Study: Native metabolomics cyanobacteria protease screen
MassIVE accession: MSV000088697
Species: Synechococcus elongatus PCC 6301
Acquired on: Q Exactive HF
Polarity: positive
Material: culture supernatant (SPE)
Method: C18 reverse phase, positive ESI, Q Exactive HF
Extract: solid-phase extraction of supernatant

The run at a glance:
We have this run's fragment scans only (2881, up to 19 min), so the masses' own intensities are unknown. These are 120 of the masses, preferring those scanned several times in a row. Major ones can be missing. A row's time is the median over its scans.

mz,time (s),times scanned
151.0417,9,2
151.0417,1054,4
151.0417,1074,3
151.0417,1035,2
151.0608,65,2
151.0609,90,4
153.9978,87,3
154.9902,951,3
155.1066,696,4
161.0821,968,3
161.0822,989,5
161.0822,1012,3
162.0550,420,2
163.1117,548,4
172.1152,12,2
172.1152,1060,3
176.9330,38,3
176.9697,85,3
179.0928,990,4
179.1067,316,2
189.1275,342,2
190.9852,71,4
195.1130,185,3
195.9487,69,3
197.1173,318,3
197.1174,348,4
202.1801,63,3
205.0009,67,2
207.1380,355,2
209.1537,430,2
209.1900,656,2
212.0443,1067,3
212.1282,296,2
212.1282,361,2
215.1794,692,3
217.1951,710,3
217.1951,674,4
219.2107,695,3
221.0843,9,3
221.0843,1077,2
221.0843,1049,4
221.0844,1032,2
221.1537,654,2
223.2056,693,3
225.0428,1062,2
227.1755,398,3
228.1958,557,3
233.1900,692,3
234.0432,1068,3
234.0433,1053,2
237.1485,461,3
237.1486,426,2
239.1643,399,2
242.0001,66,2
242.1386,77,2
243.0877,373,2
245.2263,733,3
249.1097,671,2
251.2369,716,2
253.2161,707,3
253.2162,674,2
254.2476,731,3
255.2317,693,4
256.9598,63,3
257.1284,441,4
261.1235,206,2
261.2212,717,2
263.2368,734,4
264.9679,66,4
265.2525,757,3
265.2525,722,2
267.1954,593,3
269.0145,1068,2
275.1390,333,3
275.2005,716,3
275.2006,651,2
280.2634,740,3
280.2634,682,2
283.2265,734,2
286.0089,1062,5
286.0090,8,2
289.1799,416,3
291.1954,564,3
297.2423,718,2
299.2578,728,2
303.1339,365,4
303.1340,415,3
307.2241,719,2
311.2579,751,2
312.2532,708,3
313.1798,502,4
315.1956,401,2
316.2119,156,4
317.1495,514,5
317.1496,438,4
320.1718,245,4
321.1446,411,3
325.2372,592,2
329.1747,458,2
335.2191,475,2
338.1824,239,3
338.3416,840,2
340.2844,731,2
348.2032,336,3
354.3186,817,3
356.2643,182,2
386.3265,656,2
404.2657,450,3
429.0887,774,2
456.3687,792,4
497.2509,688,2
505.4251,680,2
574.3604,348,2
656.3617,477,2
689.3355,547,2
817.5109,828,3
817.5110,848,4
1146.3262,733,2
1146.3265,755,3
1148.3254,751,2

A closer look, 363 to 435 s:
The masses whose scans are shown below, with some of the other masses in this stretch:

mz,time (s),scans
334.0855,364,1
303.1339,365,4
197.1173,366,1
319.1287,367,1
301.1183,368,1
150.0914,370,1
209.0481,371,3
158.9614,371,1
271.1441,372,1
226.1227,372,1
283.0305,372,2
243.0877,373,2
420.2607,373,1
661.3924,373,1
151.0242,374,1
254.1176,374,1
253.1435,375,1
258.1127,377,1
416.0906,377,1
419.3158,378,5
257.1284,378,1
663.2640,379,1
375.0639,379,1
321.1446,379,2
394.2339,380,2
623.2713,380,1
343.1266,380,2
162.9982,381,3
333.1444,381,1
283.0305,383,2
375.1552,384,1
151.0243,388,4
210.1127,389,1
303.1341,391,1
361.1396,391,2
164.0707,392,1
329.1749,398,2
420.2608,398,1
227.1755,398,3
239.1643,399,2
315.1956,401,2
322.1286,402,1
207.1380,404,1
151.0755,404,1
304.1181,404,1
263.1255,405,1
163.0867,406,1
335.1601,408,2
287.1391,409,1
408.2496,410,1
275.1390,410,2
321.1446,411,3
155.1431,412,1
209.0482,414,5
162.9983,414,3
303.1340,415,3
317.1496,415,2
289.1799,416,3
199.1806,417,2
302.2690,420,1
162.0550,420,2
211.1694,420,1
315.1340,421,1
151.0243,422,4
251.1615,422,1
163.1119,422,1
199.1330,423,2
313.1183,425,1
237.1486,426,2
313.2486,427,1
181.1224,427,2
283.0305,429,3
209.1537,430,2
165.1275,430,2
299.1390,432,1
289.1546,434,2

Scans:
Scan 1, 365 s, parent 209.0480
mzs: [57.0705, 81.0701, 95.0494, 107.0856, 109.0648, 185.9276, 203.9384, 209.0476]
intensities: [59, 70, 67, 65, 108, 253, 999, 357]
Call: Likely inorganic or metal-containing ion. Confidence 0.80.

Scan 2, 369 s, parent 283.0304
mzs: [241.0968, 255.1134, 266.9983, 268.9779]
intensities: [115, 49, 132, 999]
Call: Likely inorganic or metal-containing ion. Confidence 0.80.

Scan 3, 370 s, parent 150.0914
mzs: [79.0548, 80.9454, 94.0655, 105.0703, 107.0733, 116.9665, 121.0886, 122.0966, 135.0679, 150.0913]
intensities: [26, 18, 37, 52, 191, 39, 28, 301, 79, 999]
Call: Formula C9H11NO, ion [M+H]+. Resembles 4-(Dimethylamino)benzaldehyde (c1(C=O)ccc(N(C)C)cc1) but not peak for peak; possibly an isomer. The isomer N-(2,4-Dimethylphenyl)formamide (Cc1ccc(NC=O)c(C)c1) fits about as well.
Peak assignments: 150.0913 precursor; 135.0679 C8H9NO+•; 122.0966 C8H12N+ loss of CO; 107.0733 C7H9N+•

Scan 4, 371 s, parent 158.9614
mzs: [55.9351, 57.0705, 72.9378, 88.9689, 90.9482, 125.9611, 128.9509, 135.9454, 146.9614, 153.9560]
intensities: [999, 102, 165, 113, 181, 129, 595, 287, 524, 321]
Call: Likely salt cluster ion. Confidence 0.80.

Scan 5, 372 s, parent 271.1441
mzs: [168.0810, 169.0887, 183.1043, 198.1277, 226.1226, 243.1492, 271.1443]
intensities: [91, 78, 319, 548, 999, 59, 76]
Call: Likely formula C16H18N2O2 ([M+H]+, ion C16H19N2O2+). Confidence 0.90.
Structure candidates for C16H18N2O2 [M+H]+, most likely first: CC1=CC(C)(C)N2C(=O)C(NC=O)c3cc(C)cc1c32 0.07; CC(=CCc1ccc2c(c1)NC(=O)C2=C(C)C)C(N)=O 0.07; CC1=CC(C)(C)N2C(=O)C(NC=O)c3c(C)ccc1c32 0.07; something else 0.79
Peak assignments: 271.1443 precursor; 243.1492 C15H19N2O+ loss of CO; 226.1226 C15H16NO+ loss of CH3NO; 198.1277 C14H16N+ loss of C2H3NO2; 183.1043 C13H13N+•; 168.0810 C12H10N+

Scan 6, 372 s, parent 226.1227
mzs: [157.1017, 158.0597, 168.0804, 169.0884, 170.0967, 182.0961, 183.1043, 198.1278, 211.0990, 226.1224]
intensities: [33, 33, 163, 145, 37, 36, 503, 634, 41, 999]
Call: The ion is C15H16NO+. Confidence 1.00.
Peak assignments: 226.1224 precursor; 198.1278 C14H16N+ loss of CO; 183.1043 C13H13N+•; 182.0961 C13H12N+ loss of C2H4O; 170.0967 C12H12N+ loss of C3H4O; 169.0884 C12H11N+•; 168.0804 C12H10N+ loss of C3H6O; 158.0597 C10H8NO+ loss of C5H8; 157.1017 C12H13+ loss of C3H3NO

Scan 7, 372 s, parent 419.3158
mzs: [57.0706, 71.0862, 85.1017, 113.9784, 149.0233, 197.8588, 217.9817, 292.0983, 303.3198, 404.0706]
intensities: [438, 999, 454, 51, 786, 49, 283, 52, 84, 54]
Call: Ranked ion formulas (unconfirmed): C26H43O4+, score 0.82. If right, neutral C26H42O4, [M+H]+. Under C26H43O4+: peaks explained: 149.0233 C8H5O3+, 85.1017 C6H13+, 71.0862 C5H11+, 57.0706 C4H9+. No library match.

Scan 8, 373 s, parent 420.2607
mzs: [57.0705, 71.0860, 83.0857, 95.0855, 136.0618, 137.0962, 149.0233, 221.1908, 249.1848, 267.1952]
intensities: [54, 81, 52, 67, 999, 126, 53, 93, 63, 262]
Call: By mass alone: 149.0233 C8H5O3+, 137.0962 C9H13O+, 136.0618 C5H6N5+, 95.0855 C7H11+, 83.0857 C6H11+, 71.0860 C5H11+, 57.0705 C4H9+. Ranked ion formulas (unconfirmed): C21H34N5O4+, score 0.31. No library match.

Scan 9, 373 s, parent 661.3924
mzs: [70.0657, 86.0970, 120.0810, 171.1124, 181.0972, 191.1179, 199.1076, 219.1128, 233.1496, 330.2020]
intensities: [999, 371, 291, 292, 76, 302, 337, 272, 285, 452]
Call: Ion formula probably C33H53N6O8+. Confidence 0.55.
Peak assignments: 330.2020 C13H26N6O4+•; 233.1496 C10H21N2O4+; 219.1128 C12H15N2O2+; 199.1076 C9H15N2O3+; 191.1179 C11H15N2O+; 181.0972 C9H13N2O2+; 171.1124 C8H15N2O2+; 120.0810 C8H10N+; 86.0970 C5H12N+; 70.0657 C4H8N+

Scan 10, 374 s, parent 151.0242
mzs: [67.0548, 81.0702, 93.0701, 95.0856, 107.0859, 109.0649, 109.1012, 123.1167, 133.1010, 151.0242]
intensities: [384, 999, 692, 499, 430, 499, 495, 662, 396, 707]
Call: No formula scored well. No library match.

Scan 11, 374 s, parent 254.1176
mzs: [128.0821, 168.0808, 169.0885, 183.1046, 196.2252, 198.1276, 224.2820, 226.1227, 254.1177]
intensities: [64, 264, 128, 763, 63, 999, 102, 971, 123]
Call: Appears at about the same time as scan 5, and the two masses fit one molecule, C16H18N2O2, as [M+H]+ there and [M+H-NH3]+ here. That would make the ion C16H16NO2+.
Structure candidates for C16H15NO2 [M+H]+, most likely first: 6-methoxy-1,4-dimethyl-9H-carbazole-3-carbaldehyde, COc1ccc2[nH]c3c(C)cc(C=O)c(C)c3c2c1 0.26; something else 0.74
Peak assignments: 254.1177 precursor; 226.1227 C15H16NO+ loss of CO; 198.1276 C14H16N+ loss of C2O2; 183.1046 C13H13N+•; 169.0885 C12H11N+•; 168.0808 C12H10N+ loss of C4H6O2

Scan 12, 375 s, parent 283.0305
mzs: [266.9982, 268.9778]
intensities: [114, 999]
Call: Likely inorganic or metal-containing ion. Confidence 0.80.

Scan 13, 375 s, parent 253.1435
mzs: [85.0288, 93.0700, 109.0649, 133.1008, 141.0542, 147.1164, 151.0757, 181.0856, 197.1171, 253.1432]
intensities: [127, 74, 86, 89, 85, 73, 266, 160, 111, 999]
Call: The ion is C14H21O4+. Confidence 0.96.
Peak assignments: 253.1432 precursor; 197.1171 C11H17O3+ loss of C3H4O; 181.0856 C10H13O3+ loss of C4H8O; 151.0757 C9H11O2+; 147.1164 C11H15+; 141.0542 C7H9O3+; 133.1008 C10H13+; 109.0649 C7H9O+; 93.0700 C7H9+; 85.0288 C4H5O2+

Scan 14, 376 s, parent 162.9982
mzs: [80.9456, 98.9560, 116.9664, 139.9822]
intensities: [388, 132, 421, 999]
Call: Likely inorganic or metal-containing ion. Confidence 0.80.

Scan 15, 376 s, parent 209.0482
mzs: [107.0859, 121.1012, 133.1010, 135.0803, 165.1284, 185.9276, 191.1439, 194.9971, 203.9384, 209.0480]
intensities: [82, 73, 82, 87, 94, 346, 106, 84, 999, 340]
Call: Likely inorganic or metal-containing ion. Confidence 0.80.

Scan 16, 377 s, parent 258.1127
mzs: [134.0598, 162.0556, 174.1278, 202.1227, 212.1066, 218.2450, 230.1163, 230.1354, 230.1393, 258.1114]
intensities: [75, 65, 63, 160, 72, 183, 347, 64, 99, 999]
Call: Losses from the precursor: CH2O2 to 212.1066. No formula scored well. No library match.

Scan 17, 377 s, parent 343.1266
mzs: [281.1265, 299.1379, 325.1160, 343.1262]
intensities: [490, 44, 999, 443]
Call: The ion is C16H20N2NaO5+. This ion alone may not settle the call. Confidence 0.98.
Peak assignments: 343.1262 precursor; 325.1160 C16H18N2NaO4+ loss of H2O; 299.1379 C15H20N2NaO3+ loss of CO2; 281.1265 C15H18N2NaO2+ loss of CH2O3

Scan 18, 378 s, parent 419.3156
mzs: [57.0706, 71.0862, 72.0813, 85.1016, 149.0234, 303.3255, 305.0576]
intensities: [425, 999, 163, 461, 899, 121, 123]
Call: By mass alone: 149.0234 C8H5O3+, 85.1016 C6H13+, 72.0813 C4H10N+, 71.0862 C5H11+. No formula scored well. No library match.

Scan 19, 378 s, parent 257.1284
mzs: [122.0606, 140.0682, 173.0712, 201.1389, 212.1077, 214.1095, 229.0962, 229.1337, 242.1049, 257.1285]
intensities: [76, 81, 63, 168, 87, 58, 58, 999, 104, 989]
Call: The ion is C15H17N2O2+. Confidence 1.00.
Peak assignments: 257.1285 precursor; 242.1049 C14H14N2O2+•; 229.1337 C14H17N2O+ loss of CO; 212.1077 C14H14NO+ loss of CH3NO; 201.1389 C13H17N2+ loss of C2O2; 173.0712 C10H9N2O+ loss of C5H8O; 122.0606 C7H8NO+

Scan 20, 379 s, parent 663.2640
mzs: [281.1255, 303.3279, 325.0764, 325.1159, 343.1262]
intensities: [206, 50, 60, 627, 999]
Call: Ion formula probably C32H40N4NaO10+. Confidence 0.55.
Peak assignments: 343.1262 C13H19N4O7+; 281.1255 C12H17N4O4+

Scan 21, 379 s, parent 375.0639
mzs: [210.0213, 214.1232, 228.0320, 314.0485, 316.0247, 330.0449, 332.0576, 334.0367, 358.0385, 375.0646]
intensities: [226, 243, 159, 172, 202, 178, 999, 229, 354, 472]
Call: Losses from the precursor: NH3 to 358.0385. No formula scored well. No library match.

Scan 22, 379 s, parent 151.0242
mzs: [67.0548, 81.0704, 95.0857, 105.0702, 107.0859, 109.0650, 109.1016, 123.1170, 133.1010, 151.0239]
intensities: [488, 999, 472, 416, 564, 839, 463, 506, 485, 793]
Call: Ion formula probably C4H7O6+. Possibly formed in the source. Some main peaks are unassigned, so the spectrum may be mixed.

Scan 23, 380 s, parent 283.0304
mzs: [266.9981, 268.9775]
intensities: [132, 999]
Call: Likely inorganic or metal-containing ion. Confidence 0.80.

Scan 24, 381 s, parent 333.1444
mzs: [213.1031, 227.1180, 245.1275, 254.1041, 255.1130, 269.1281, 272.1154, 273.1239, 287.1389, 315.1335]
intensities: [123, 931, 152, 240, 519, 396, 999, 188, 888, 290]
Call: Likely formula C17H20N2O5 ([M+H]+, ion C17H21N2O5+). Confidence 0.96.
Peak assignments: 287.1389 C16H19N2O3+ loss of CH2O2; 273.1239 C15H17N2O3+ loss of C2H4O2; 272.1154 C15H16N2O3+•; 255.1130 C15H15N2O2+ loss of C2H6O3; 227.1180 C14H15N2O+; 213.1031 C13H13N2O+

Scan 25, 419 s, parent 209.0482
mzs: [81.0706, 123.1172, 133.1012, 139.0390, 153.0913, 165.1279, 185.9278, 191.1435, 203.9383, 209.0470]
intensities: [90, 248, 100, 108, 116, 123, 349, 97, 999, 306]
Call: Likely inorganic or metal-containing ion. Confidence 0.80.

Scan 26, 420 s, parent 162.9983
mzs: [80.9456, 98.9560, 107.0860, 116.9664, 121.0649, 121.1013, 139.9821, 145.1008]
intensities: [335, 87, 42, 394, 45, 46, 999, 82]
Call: Likely inorganic or metal-containing ion. Confidence 0.80.

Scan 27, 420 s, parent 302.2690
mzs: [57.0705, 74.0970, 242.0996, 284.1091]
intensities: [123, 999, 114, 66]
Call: Likely formula C17H35NO3 ([M+H]+, ion C17H36NO3+). Confidence 0.74.
Structure candidates, most likely first: 12-hydroxydodecyl N-butylcarbamate, CCCCNC(=O)OCCCCCCCCCCCCO as [M+H]+ 0.25; 11-(pentoxymethoxy)undec-10-enal, CCCCCOCOC=CCCCCCCCCC=O as [M+NH4]+ 0.06; 6-(decoxymethoxy)hex-5-enal, CCCCCCCCCCOCOC=CCCCC=O as [M+NH4]+ 0.04; 7-(nonoxymethoxy)hept-6-enal, CCCCCCCCCOCOC=CCCCCC=O as [M+NH4]+ 0.04; something else 0.61
Peak assignments: 74.0970 C4H12N+; 57.0705 C4H9+

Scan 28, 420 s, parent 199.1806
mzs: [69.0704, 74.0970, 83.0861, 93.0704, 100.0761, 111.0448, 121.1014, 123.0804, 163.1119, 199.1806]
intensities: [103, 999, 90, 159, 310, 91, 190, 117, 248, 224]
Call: Likely formula C11H22N2O ([M+H]+, ion C11H23N2O+). Confidence 0.89. Likely class: Organic carbonic acids and derivatives. A better scan would help confirm this.
Structure candidates for C11H22N2O [M+H]+, most likely first: 3-cyclohexyl-1,1-diethylurea, CCN(CC)C(=O)NC1CCCCC1 0.18; something else 0.82
Peak assignments: 199.1806 precursor; 121.1014 C9H13+; 100.0761 C5H10NO+ loss of C6H13N; 93.0704 C7H9+; 83.0861 C6H11+; 74.0970 C4H12N+; 69.0704 C5H9+

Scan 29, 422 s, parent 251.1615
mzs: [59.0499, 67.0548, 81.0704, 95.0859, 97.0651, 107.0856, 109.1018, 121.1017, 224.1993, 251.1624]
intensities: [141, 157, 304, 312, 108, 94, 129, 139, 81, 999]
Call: By mass alone: 109.1018 C8H13+, 97.0651 C6H9O+, 95.0859 C7H11+, 81.0704 C6H9+, 67.0548 C5H7+. No formula scored well. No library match.

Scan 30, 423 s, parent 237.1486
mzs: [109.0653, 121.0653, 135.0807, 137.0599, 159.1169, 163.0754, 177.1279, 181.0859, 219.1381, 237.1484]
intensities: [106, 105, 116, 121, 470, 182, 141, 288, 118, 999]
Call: The ion is C14H21O3+. Confidence 0.99.
Peak assignments: 237.1484 precursor; 219.1381 C14H19O2+ loss of H2O; 181.0859 C10H13O3+ loss of C4H8; 177.1279 C12H17O+ loss of C2H4O2; 163.0754 C10H11O2+ loss of C4H10O; 159.1169 C12H15+ loss of C2H6O3; 137.0599 C8H9O2+; 135.0807 C9H11O+; 121.0653 C8H9O+; 109.0653 C7H9O+

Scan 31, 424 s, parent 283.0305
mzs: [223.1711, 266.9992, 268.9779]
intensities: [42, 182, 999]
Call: Likely inorganic or metal-containing ion. A better scan would help confirm this. Confidence 0.78.

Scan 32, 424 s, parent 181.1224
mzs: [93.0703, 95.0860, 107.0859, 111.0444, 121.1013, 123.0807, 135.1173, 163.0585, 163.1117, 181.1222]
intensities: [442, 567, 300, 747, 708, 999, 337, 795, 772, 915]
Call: The ion is C11H17O2+. Confidence 1.00.
Peak assignments: 181.1222 precursor; 163.1117 C11H15O+ loss of H2O; 135.1173 C10H15+ loss of CH2O2; 123.0807 C8H11O+ loss of C3H6O; 121.1013 C9H13+ loss of C2H4O2; 111.0444 C6H7O2+ loss of C5H10; 107.0859 C8H11+ loss of C3H6O2; 95.0860 C7H11+ loss of C4H6O2; 93.0703 C7H9+ loss of C4H8O2

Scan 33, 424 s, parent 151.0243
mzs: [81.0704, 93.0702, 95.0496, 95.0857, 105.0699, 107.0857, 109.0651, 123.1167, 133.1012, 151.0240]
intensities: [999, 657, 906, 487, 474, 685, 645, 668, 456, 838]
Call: Ion formula probably C4H7O6+. Possibly formed in the source. Some main peaks are unassigned, so the spectrum may be mixed.

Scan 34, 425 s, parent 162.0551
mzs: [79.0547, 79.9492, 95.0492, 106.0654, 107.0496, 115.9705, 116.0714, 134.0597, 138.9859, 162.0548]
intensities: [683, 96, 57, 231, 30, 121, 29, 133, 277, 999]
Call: The ion is C9H8NO2+. Confidence 1.00.
Peak assignments: 162.0548 precursor; 134.0597 C8H8NO+ loss of CO; 107.0496 C7H7O+ loss of C2HNO; 106.0654 C7H8N+ loss of C2O2; 95.0492 C6H7O+ loss of C3HNO; 79.0547 C6H7+ loss of C3HNO2

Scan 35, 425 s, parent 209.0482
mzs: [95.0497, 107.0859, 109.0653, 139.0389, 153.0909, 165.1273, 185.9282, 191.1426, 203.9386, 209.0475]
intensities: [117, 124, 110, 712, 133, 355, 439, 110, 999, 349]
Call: Likely inorganic or metal-containing ion. A better scan would help confirm this. Confidence 0.78.

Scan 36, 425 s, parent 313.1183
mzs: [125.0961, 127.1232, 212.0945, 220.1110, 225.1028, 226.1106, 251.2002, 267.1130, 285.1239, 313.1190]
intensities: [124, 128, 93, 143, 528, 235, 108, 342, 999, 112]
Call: The ion is C17H17N2O4+. Confidence 0.99.
Peak assignments: 313.1190 precursor; 285.1239 C16H17N2O3+ loss of CO; 267.1130 C16H15N2O2+ loss of CH2O2; 226.1106 C14H14N2O+•; 225.1028 C14H13N2O+ loss of C3H4O3

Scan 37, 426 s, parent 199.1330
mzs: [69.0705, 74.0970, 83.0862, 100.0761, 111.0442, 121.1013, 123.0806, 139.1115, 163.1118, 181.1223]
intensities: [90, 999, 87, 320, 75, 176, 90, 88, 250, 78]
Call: Likely formula C11H18O3 ([M+H]+, ion C11H19O3+). Some main peaks are unassigned, so the spectrum may be mixed.

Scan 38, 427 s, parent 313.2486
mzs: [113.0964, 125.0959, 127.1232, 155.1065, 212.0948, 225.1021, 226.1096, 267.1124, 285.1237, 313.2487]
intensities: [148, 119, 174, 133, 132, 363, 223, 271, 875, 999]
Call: By mass alone: 127.1232 C7H15N2+, 113.0964 C7H13O+. No formula scored well. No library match.

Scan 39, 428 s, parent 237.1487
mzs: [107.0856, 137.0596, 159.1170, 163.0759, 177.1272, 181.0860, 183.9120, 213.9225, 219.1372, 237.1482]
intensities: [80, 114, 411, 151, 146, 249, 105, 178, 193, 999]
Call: Likely formula C14H20O3 ([M+H]+, ion C14H21O3+). Confidence 0.88.
Peak assignments: 237.1482 precursor; 181.0860 C10H13O3+ loss of C4H8; 177.1272 C12H17O+ loss of C2H4O2; 163.0759 C10H11O2+ loss of C4H10O; 159.1170 C12H15+ loss of C2H6O3; 137.0596 C8H9O2+; 107.0856 C8H11+

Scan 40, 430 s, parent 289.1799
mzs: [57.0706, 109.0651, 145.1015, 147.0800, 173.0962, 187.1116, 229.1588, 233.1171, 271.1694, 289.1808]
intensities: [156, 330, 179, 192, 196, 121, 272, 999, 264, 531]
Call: The ion is C18H25O3+. Confidence 0.99.
Peak assignments: 289.1808 precursor; 271.1694 C18H23O2+ loss of H2O; 233.1171 C14H17O3+ loss of C4H8; 229.1588 C16H21O+ loss of C2H4O2; 187.1116 C13H15O+; 173.0962 C12H13O+; 147.0800 C10H11O+; 145.1015 C11H13+; 109.0651 C7H9O+; 57.0706 C4H9+

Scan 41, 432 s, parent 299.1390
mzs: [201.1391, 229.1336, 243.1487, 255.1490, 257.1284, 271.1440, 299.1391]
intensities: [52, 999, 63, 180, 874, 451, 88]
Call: The ion is C17H19N2O3+. Confidence 0.98.
Peak assignments: 299.1391 precursor; 271.1440 C16H19N2O2+ loss of CO; 257.1284 C15H17N2O2+ loss of C2H2O; 255.1490 C16H19N2O+ loss of CO2; 229.1336 C14H17N2O+ loss of C3H2O2; 201.1391 C13H17N2+ loss of C4H2O3

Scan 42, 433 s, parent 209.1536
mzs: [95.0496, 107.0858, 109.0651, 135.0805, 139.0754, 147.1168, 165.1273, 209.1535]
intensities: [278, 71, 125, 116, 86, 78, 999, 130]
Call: The ion is C13H21O2+. Confidence 0.99.
Peak assignments: 209.1535 precursor; 165.1273 C11H17O+ loss of C2H4O; 147.1168 C11H15+ loss of C2H6O2; 139.0754 C8H11O2+ loss of C5H10; 135.0805 C9H11O+ loss of C4H10O; 109.0651 C7H9O+; 107.0858 C8H11+; 95.0496 C6H7O+

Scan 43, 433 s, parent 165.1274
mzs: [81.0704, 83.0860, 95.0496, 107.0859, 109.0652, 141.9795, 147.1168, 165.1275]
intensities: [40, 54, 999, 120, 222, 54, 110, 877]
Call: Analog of Cashmeran (CC1C(C)(C)C2=C(C(=O)CCC2)C1(C)C); mass difference -42.0470, -C3H6. Formula C11H16O, [M+H]+. Treat the relationship as a lead only.
Peak assignments: 165.1275 precursor; 147.1168 C11H15+ loss of H2O; 109.0652 C7H9O+ loss of C4H8; 107.0859 C8H11+ loss of C3H6O; 95.0496 C6H7O+ loss of C5H10; 83.0860 C6H11+ loss of C5H6O; 81.0704 C6H9+ loss of C5H8O

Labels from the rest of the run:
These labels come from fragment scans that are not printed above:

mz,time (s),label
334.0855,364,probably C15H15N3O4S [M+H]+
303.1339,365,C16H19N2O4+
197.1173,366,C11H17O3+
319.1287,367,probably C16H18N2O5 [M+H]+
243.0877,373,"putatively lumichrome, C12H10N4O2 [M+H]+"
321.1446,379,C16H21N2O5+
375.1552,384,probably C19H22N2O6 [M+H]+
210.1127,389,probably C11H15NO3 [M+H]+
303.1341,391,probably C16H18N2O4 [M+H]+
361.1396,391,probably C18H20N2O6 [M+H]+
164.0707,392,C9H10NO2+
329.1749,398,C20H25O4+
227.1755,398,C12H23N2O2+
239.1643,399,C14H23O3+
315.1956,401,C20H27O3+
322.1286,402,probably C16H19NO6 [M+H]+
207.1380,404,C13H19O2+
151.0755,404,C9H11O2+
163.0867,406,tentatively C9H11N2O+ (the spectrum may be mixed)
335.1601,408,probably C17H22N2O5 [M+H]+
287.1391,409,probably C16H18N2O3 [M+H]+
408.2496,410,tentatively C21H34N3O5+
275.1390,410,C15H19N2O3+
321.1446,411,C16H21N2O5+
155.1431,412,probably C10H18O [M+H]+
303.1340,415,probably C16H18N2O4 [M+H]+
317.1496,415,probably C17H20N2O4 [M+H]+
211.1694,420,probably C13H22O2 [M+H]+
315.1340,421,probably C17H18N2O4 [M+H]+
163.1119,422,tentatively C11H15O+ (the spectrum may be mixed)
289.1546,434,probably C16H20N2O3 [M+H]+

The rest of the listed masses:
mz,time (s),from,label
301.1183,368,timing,probably [M+H-H2O]+ of the molecule that gives 319.1287 (C16H18N2O5)
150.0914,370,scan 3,"tentatively 4-(Dimethylamino)benzaldehyde or an isomer, C9H11NO [M+H]+, usually a lab contaminant"
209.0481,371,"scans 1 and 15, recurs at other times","probably an inorganic or metal-containing ion (perhaps background, or a peak's tail)"
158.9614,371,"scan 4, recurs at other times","probably a salt cluster ion (perhaps background, or a peak's tail)"
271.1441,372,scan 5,probably C16H18N2O2 [M+H]+
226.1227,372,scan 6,C15H16NO+
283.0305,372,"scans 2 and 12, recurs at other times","probably an inorganic or metal-containing ion (perhaps background, or a peak's tail)"
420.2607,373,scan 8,unknown
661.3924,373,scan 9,tentatively C33H53N6O8+
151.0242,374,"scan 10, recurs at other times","unknown (perhaps background, or a peak's tail)"
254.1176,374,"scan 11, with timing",probably [M+H-NH3]+ of the molecule that gives 271.1441 (C16H18N2O2)
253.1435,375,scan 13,C14H21O4+
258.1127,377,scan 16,unknown
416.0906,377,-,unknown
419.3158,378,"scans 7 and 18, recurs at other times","unknown (perhaps background, or a peak's tail)"
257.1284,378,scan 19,C15H17N2O2+
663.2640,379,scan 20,tentatively C32H40N4NaO10+
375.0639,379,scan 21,unknown
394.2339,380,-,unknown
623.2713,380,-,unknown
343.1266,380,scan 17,probably C16H20N2NaO5+
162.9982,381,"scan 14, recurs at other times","probably an inorganic or metal-containing ion (perhaps background, or a peak's tail)"
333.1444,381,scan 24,probably C17H20N2O5 [M+H]+
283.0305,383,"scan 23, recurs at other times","probably an inorganic or metal-containing ion (perhaps background, or a peak's tail)"
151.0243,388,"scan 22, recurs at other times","tentatively C4H7O6+ (the spectrum may be mixed) (perhaps background, or a peak's tail)"
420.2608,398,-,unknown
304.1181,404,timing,probably [M+H-H2O]+ of the molecule that gives 322.1286 (C16H19NO6)
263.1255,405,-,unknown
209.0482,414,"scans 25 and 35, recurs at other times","probably an inorganic or metal-containing ion (perhaps background, or a peak's tail)"
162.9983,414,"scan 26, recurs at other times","probably an inorganic or metal-containing ion (perhaps background, or a peak's tail)"
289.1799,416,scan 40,C18H25O3+
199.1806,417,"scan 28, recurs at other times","probably C11H22N2O [M+H]+ (perhaps background, or a peak's tail)"
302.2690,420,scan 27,probably C17H35NO3 [M+H]+
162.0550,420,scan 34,C9H8NO2+
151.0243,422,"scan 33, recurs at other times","tentatively C4H7O6+ (the spectrum may be mixed) (perhaps background, or a peak's tail)"
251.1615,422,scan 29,unknown
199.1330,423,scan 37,probably C11H18O3 [M+H]+ (the spectrum may be mixed)
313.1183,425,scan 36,C17H17N2O4+
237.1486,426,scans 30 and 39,probably C14H20O3 [M+H]+
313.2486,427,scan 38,unknown
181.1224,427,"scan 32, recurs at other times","C11H17O2+ (perhaps background, or a peak's tail)"
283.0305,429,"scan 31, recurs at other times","probably an inorganic or metal-containing ion (perhaps background, or a peak's tail)"
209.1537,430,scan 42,C13H21O2+
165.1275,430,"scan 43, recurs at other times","probably C11H16O [M+H]+ (perhaps background, or a peak's tail)"
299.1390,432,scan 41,C17H19N2O3+

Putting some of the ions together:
- At 367 s, 2 masses probably come from one molecule, C16H18N2O5: 319.1287 [M+H]+ and 301.1183 [M+H-H2O]+.
- At 372 s, 2 masses probably come from one molecule, C16H18N2O2: 271.1441 [M+H]+ and 254.1176 [M+H-NH3]+.
- At 402 s, 2 masses probably come from one molecule, C16H19NO6: 322.1286 [M+H]+ and 304.1181 [M+H-H2O]+.